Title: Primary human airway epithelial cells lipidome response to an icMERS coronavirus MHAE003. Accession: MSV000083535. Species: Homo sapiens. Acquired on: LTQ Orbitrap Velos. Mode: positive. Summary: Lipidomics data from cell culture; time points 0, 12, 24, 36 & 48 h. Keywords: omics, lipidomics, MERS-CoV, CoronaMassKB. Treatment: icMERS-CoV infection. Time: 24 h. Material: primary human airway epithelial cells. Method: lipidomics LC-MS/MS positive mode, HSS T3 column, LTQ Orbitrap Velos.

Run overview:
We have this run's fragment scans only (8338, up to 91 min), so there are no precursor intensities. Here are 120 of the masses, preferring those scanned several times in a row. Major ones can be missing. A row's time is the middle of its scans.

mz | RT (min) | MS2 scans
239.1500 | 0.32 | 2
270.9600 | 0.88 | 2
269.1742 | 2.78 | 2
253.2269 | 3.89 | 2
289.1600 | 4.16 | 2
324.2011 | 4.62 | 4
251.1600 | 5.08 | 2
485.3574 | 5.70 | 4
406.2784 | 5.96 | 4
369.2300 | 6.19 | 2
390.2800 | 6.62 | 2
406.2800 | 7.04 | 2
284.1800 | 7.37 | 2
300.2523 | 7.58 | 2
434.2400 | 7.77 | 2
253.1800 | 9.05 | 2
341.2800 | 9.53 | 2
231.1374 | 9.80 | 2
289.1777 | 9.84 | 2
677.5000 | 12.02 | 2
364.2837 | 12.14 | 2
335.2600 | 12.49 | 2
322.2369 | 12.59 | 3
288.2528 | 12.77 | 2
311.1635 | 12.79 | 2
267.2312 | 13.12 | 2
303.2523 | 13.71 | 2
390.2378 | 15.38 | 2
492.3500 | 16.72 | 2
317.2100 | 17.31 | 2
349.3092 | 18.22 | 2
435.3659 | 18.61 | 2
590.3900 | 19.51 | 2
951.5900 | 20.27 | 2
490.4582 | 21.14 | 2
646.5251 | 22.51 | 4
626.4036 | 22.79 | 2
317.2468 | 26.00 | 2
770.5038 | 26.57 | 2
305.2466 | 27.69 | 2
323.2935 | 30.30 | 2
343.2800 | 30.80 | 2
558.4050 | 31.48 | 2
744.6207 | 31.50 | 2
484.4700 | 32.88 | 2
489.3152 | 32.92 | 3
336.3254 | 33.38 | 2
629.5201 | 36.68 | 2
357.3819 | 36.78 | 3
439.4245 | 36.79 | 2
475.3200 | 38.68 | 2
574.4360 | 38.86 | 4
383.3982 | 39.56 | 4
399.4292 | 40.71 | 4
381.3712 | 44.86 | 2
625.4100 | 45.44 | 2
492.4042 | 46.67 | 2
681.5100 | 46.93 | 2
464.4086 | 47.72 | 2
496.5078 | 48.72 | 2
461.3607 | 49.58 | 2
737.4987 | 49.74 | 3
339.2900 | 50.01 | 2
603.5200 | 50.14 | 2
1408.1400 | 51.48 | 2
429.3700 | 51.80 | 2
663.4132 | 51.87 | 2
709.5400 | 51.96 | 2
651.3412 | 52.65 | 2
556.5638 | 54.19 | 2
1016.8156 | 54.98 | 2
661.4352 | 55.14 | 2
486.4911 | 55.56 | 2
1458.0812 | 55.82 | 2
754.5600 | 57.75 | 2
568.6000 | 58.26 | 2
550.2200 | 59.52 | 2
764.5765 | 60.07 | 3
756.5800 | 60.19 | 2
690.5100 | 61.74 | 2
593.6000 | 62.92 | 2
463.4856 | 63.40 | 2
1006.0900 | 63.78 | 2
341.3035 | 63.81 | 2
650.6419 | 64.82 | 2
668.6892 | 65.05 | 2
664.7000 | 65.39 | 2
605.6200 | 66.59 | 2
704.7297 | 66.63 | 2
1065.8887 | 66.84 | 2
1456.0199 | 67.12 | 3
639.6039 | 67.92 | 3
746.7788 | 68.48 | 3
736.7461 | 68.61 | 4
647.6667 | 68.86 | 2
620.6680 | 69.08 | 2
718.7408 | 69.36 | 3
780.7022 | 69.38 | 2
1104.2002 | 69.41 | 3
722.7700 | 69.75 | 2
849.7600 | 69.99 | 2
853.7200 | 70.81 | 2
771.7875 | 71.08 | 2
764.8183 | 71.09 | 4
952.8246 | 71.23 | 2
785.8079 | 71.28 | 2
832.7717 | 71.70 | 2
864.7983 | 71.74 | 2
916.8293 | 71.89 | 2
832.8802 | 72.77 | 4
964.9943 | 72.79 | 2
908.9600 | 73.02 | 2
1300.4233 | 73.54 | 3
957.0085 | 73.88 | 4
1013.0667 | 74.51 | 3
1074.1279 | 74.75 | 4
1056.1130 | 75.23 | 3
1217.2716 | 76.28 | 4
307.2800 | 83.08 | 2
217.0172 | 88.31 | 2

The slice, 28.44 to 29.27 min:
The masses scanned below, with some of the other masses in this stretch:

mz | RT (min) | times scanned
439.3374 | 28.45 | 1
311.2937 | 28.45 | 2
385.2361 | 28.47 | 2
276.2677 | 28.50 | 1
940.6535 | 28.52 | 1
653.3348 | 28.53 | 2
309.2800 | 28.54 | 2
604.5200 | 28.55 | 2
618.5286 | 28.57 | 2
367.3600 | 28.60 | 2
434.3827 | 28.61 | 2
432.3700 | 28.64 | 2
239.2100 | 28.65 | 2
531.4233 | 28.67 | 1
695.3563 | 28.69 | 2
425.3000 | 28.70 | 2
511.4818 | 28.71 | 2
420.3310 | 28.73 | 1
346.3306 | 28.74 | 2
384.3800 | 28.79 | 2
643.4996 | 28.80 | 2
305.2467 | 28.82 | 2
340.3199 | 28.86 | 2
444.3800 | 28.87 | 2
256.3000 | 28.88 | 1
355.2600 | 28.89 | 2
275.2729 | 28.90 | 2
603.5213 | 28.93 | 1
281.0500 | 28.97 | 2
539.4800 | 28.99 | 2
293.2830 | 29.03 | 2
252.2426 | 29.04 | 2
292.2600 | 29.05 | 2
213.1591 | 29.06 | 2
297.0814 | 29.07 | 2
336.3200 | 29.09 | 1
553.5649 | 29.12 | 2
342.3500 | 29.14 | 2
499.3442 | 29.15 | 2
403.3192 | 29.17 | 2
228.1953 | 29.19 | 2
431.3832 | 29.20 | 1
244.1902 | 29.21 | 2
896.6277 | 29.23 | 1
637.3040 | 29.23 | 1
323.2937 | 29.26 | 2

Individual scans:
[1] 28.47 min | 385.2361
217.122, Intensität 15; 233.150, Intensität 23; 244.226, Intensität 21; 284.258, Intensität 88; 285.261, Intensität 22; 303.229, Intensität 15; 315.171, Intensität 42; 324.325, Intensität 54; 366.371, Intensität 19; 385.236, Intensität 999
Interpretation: Best ion formula, uncertain: C22H34NaO4+. Another ion of the same compound would help confirm this.

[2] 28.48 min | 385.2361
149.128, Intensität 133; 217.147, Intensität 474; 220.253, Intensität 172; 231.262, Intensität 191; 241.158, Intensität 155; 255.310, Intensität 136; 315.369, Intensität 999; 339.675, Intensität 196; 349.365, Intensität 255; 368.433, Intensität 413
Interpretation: Best ion formula, uncertain: C22H34NaO4+. Another ion of the same compound would help confirm this.

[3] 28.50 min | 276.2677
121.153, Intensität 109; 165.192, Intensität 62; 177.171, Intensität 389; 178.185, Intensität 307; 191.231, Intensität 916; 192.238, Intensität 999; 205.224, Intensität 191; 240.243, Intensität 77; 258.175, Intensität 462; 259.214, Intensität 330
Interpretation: Best ion formula, uncertain: C19H34N+. A better scan would help confirm this. Some main peaks are unassigned, so the spectrum may be mixed.

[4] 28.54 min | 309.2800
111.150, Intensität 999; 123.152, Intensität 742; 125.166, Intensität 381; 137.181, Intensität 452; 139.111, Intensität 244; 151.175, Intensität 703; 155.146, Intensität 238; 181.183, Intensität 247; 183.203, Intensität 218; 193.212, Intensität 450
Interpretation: The ion is C20H37O2+. A better scan would help confirm this. Some main peaks are unassigned, so the spectrum may be mixed.

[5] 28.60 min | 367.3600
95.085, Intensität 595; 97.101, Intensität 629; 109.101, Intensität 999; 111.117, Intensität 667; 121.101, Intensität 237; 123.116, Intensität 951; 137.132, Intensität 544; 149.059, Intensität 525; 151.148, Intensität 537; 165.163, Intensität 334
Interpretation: Small ions: 165.163 C12H21+, 151.148 C11H19+, 137.132 C10H17+, 123.116 C9H15+, 121.101 C9H13+, 111.117 C8H15+, 109.101 C8H13+, 97.101 C7H13+, 95.085 C7H11+.

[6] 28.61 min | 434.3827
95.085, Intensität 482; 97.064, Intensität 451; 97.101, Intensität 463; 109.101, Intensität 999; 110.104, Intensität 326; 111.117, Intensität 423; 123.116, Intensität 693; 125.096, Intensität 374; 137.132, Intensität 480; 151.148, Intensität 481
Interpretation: Candidate ion formulas, none certain: C24H52NO5+ 0.40. Small ions: 151.148 C11H19+, 137.132 C10H17+, 123.116 C9H15+, 111.117 C8H15+, 109.101 C8H13+, 97.101 C7H13+, 95.085 C7H11+.

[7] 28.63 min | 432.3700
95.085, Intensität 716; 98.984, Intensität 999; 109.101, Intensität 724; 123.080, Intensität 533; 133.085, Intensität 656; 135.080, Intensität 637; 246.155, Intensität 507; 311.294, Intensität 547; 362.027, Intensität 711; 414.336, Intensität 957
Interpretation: Best ion formula, uncertain: C24H50NO5+. A better scan would help confirm this.
Fragment ions: m/z 95.085 C7H11+ | m/z 109.101 C8H13+ | m/z 123.080 C8H11O+ | m/z 135.080 C9H11O+ | m/z 311.294 C20H39O2+

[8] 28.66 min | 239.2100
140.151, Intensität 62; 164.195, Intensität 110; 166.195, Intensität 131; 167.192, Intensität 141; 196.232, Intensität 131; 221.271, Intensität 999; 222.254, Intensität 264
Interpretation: The ion is C14H27N2O+. A better scan would help confirm this. Some main peaks are unassigned, so the spectrum may be mixed.

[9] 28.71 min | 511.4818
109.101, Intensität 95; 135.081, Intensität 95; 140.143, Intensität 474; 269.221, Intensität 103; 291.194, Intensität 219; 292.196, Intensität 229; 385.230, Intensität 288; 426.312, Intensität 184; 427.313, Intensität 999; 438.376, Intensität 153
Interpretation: Small ions: 140.143 C9H18N+, 135.081 C9H11O+, 109.101 C8H13+.

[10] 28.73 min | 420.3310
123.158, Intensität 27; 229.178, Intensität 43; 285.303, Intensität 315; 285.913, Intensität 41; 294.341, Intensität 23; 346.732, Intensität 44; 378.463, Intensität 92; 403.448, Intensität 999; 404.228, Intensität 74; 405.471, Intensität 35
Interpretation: Best ion formula, uncertain: C22H46NO6+. A better scan would help confirm this. Some main peaks are unassigned, so the spectrum may be mixed.

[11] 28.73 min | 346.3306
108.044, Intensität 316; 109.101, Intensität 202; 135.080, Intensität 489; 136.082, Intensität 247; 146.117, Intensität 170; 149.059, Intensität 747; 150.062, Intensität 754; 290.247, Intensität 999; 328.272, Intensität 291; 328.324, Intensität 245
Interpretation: Best ion formula, uncertain: C20H44NO3+. A better scan would help confirm this.

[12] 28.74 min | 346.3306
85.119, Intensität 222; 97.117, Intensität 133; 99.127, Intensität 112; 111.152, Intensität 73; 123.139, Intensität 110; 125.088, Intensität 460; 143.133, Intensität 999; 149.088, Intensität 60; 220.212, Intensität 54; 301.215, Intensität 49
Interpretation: Best ion formula, uncertain: C20H44NO3+. Some main peaks are unassigned, so the spectrum may be mixed.

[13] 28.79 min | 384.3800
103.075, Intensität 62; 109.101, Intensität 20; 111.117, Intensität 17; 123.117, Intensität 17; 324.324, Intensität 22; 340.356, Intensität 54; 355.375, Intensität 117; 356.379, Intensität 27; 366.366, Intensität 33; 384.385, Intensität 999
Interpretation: Best ion formula, uncertain: C24H50NO2+. A better scan would help confirm this.
Fragment ions: m/z 103.075 C5H11O2+ | m/z 109.101 C8H13+ | m/z 111.117 C8H15+ | m/z 123.117 C9H15+ | m/z 324.324 C21H42NO+ (loss of C3H8O) | m/z 340.356 C22H46NO+ (loss of C2H4O) | m/z 384.385 C24H50NO2+ (precursor)

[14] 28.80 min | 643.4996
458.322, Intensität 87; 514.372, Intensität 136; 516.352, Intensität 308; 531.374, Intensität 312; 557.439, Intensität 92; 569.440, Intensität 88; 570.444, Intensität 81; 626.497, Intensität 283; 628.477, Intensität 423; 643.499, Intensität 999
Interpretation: Reads as inorganic or metal-containing ion. A better scan would help confirm this.

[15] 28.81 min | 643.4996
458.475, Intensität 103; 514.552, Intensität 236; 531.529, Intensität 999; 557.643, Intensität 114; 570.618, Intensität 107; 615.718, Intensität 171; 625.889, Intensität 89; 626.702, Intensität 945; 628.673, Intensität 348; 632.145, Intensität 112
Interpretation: Reads as inorganic or metal-containing ion. A better scan would help confirm this.

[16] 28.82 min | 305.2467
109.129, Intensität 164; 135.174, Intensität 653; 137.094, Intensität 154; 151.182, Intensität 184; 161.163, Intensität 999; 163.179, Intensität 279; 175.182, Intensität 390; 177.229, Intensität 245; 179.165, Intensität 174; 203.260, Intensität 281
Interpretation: The ion is C20H33O2+. A better scan would help confirm this. Some main peaks are unassigned, so the spectrum may be mixed.

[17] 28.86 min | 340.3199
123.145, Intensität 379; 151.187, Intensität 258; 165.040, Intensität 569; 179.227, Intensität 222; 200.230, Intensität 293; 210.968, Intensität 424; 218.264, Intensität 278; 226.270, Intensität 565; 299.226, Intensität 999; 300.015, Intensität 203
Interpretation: Best ion formula, uncertain: C21H42NO2+. Some main peaks are unassigned, so the spectrum may be mixed.

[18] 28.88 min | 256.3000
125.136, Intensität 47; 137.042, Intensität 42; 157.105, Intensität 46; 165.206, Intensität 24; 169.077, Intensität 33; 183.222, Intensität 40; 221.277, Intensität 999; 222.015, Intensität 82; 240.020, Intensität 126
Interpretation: Best ion formula, uncertain: C17H38N+. A better scan would help confirm this. Some main peaks are unassigned, so the spectrum may be mixed.

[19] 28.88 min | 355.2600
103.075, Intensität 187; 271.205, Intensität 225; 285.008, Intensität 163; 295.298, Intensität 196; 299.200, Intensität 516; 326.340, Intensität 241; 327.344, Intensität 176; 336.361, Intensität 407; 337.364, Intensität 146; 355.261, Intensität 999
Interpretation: Losses from the precursor: C4H8 to 299.200.

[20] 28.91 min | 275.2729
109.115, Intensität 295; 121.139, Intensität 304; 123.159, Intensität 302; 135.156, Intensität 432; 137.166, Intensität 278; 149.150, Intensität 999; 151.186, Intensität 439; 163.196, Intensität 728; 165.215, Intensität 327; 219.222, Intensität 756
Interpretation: The ion is C20H35+. A better scan would help confirm this. Some main peaks are unassigned, so the spectrum may be mixed.

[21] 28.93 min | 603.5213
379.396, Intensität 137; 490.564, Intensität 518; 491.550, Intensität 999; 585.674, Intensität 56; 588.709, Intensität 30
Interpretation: Reads as inorganic or metal-containing ion. A better scan would help confirm this.

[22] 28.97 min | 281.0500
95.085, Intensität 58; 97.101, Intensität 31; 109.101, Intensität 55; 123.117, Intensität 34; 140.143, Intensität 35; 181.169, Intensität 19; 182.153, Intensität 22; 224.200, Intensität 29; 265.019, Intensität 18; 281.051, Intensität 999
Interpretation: Unknown.

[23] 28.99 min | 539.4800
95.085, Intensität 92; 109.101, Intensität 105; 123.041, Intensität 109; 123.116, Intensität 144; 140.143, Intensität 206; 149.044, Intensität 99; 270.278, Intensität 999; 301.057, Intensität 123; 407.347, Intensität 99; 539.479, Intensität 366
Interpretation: Small ions: 140.143 C9H18N+, 123.116 C9H15+, 109.101 C8H13+, 95.085 C7H11+.

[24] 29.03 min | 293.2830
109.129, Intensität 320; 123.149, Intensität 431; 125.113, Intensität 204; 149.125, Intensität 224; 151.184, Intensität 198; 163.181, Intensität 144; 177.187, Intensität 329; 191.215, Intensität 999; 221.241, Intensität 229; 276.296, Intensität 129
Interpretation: The ion is C20H37O+. A better scan would help confirm this. Some main peaks are unassigned, so the spectrum may be mixed.

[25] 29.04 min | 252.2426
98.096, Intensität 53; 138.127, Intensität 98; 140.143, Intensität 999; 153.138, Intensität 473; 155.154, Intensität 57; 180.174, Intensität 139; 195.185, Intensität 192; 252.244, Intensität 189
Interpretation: C15H30N3+; most likely C15H29N3 as [M+H]+. No structure assigned.
Fragment ions: m/z 98.096 C6H12N+ | m/z 138.127 C9H16N+ | m/z 140.143 C9H18N+ | m/z 153.138 C9H17N2+ (loss of C6H13N) | m/z 155.154 C9H19N2+ (loss of C6H11N) | m/z 180.174 C12H22N+ (loss of C3H8N2) | m/z 195.185 C12H23N2+ (loss of C3H7N) | m/z 252.244 C15H30N3+ (precursor)

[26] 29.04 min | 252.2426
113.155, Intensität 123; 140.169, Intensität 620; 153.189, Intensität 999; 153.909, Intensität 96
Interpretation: The ion is C15H30N3+. A better scan would help confirm this. Some main peaks are unassigned, so the spectrum may be mixed.

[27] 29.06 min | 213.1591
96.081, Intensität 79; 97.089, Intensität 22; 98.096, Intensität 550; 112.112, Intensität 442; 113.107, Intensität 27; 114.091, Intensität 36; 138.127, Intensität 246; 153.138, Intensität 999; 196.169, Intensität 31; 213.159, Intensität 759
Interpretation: C11H21N2O2+; most likely C11H20N2O2 as [M+H]+. No structure assigned.
Fragment ions: m/z 96.081 C6H10N+ | m/z 98.096 C6H12N+ | m/z 112.112 C7H14N+ | m/z 138.127 C9H16N+ (loss of C2H5NO2) | m/z 153.138 C9H17N2+ (loss of C2H4O2) | m/z 213.159 C11H21N2O2+ (precursor)

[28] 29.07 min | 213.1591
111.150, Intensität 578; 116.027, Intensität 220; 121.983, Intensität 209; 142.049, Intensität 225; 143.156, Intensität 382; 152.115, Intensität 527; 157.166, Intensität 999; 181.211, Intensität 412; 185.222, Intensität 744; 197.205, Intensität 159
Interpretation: The ion is C11H21N2O2+. A better scan would help confirm this. Some main peaks are unassigned, so the spectrum may be mixed.

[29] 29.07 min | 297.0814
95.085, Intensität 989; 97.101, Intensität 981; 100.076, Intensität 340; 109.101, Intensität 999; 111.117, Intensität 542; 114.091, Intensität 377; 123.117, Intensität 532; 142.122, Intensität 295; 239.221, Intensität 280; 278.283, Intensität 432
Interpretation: Small ions: 95.085 C7H11+.

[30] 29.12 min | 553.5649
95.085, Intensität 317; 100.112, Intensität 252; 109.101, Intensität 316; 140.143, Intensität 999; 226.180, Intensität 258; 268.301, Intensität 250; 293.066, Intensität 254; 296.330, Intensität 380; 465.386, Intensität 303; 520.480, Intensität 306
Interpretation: Candidate ion formulas, none certain: C35H73N2O2+ 0.17. Small ions: 140.143 C9H18N+, 109.101 C8H13+, 100.112 C6H14N+, 95.085 C7H11+.

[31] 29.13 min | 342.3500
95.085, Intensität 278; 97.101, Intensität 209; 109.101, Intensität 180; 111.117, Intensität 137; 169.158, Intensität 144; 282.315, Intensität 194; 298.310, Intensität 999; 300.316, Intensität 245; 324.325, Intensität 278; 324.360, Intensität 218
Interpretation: Small ions: 111.117 C8H15+, 109.101 C8H13+, 97.101 C7H13+, 95.085 C7H11+.

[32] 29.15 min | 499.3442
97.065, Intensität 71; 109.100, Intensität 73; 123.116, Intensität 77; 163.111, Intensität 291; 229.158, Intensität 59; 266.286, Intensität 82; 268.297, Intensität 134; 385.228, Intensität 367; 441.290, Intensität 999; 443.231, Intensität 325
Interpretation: Small ions: 123.116 C9H15+, 109.100 C8H13+.

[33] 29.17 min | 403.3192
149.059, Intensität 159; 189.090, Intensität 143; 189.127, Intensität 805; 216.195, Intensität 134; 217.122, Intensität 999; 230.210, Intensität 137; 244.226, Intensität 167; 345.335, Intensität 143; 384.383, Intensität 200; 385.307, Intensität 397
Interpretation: Best ion formula, uncertain: C26H43O3+.
Fragment ions: m/z 149.059 C9H9O2+ | m/z 189.090 C12H13O2+ | m/z 189.127 C13H17O+ | m/z 217.122 C14H17O2+ | m/z 385.307 C26H41O2+ (loss of H2O)

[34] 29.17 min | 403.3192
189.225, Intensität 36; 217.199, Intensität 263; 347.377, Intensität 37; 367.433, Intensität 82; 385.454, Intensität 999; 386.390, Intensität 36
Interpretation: Best ion formula, uncertain: C26H43O3+. A better scan would help confirm this. Some main peaks are unassigned, so the spectrum may be mixed.

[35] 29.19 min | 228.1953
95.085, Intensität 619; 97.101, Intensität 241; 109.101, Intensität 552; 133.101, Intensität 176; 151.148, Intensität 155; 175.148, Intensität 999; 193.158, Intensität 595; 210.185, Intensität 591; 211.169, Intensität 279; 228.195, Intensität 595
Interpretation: The ion is C13H26NO2+.
Fragment ions: m/z 95.085 C7H11+ | m/z 97.101 C7H13+ | m/z 109.101 C8H13+ | m/z 133.101 C10H13+ | m/z 151.148 C11H19+ (loss of C2H7NO2) | m/z 175.148 C13H19+ (loss of 2 H2O + NH3) | m/z 193.158 C13H21O+ (loss of H2O + NH3) | m/z 210.185 C13H24NO+ (loss of H2O) | m/z 211.169 C13H23O2+ (loss of NH3) | m/z 228.195 C13H26NO2+ (precursor)

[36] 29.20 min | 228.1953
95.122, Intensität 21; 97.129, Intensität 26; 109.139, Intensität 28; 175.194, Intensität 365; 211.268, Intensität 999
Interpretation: The ion is C13H26NO2+. Some main peaks are unassigned, so the spectrum may be mixed.

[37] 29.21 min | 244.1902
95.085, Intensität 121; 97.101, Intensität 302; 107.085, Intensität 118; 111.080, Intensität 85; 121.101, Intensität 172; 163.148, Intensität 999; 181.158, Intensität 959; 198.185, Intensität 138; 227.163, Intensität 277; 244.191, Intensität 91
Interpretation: The ion is C13H26NO3+.
Fragment ions: m/z 95.085 C7H11+ | m/z 97.101 C7H13+ | m/z 107.085 C8H11+ | m/z 111.080 C7H11O+ | m/z 121.101 C9H13+ | m/z 163.148 C12H19+ | m/z 181.158 C12H21O+ (loss of CH5NO2) | m/z 198.185 C12H24NO+ (loss of CH2O2) | m/z 227.163 C13H23O3+ (loss of NH3) | m/z 244.191 C13H26NO3+ (precursor)

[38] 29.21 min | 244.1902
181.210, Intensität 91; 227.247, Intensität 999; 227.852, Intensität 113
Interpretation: Best ion formula, uncertain: C13H26NO3+. Some main peaks are unassigned, so the spectrum may be mixed.

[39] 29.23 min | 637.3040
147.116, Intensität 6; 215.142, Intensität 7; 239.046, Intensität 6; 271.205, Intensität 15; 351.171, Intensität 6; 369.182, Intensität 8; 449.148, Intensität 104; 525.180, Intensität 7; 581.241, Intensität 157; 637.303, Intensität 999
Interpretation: Best ion formula, uncertain: C33H51O8P2+.
Fragment ions: m/z 215.142 C15H19O+ | m/z 239.046 C11H12O4P+ | m/z 271.205 C19H27O+ | m/z 369.182 C19H30O5P+ | m/z 449.148 C19H31O8P2+ | m/z 525.180 C25H35O8P2+ | m/z 581.241 C29H43O8P2+ (loss of C4H8) | m/z 637.303 C33H51O8P2+ (precursor)
Possible structures for C33H50O8P2 [M+H]+ (probability): 0.41 CC(C)(C)c1ccc(OP2(=O)OCC3(CO2)COP(=O)(Oc2ccc(C(C)(C)C)cc2C(C)(C)C)OC3)c(C(C)(C)C)c1 | 0.59 none of these

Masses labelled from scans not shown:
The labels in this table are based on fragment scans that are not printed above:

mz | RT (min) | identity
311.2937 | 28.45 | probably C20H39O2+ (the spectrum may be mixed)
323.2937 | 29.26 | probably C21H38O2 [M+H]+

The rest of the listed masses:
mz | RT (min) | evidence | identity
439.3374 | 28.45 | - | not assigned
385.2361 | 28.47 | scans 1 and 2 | tentatively C22H34NaO4+
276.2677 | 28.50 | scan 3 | tentatively C19H34N+ (the spectrum may be mixed)
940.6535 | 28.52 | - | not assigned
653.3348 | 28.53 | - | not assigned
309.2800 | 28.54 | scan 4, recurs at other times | probably C20H37O2+ (the spectrum may be mixed) (perhaps background, or a peak's tail)
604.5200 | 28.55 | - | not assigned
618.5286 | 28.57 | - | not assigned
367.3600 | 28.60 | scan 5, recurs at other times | not assigned (perhaps background, or a peak's tail)
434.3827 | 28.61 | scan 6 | not assigned
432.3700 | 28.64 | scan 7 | tentatively C24H50NO5+
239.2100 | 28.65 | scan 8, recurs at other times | probably C14H27N2O+ (the spectrum may be mixed) (perhaps background, or a peak's tail)
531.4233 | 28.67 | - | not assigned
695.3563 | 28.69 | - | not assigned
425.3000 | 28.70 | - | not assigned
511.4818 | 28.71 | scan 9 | not assigned
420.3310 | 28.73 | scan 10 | tentatively C22H46NO6+ (the spectrum may be mixed)
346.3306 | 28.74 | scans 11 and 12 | tentatively C20H44NO3+
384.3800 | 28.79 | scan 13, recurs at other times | tentatively C24H50NO2+ (perhaps background, or a peak's tail)
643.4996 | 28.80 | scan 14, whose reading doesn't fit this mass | not assigned
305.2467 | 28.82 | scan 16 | probably C20H33O2+ (the spectrum may be mixed)
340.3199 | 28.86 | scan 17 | tentatively C21H42NO2+ (the spectrum may be mixed)
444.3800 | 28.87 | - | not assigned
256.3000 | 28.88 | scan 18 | tentatively C17H38N+ (the spectrum may be mixed)
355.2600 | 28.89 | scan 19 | not assigned
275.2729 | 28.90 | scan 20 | probably C20H35+ (the spectrum may be mixed)
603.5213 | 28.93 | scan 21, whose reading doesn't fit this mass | not assigned
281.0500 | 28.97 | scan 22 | not assigned
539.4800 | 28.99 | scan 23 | not assigned
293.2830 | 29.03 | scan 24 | probably C20H37O+ (the spectrum may be mixed)
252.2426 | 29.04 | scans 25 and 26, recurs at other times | probably C15H29N3 [M+H]+ (perhaps background, or a peak's tail)
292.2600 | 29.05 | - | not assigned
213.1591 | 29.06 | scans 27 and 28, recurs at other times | probably C11H20N2O2 [M+H]+ (perhaps background, or a peak's tail)
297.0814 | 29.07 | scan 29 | not assigned
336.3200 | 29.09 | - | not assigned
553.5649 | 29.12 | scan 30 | not assigned
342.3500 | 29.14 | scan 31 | not assigned
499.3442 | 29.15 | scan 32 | not assigned
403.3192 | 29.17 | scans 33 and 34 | tentatively C26H43O3+
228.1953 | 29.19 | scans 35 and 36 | C13H26NO2+
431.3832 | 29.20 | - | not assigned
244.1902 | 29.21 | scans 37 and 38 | C13H26NO3+
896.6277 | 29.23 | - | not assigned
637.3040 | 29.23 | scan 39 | tentatively C33H51O8P2+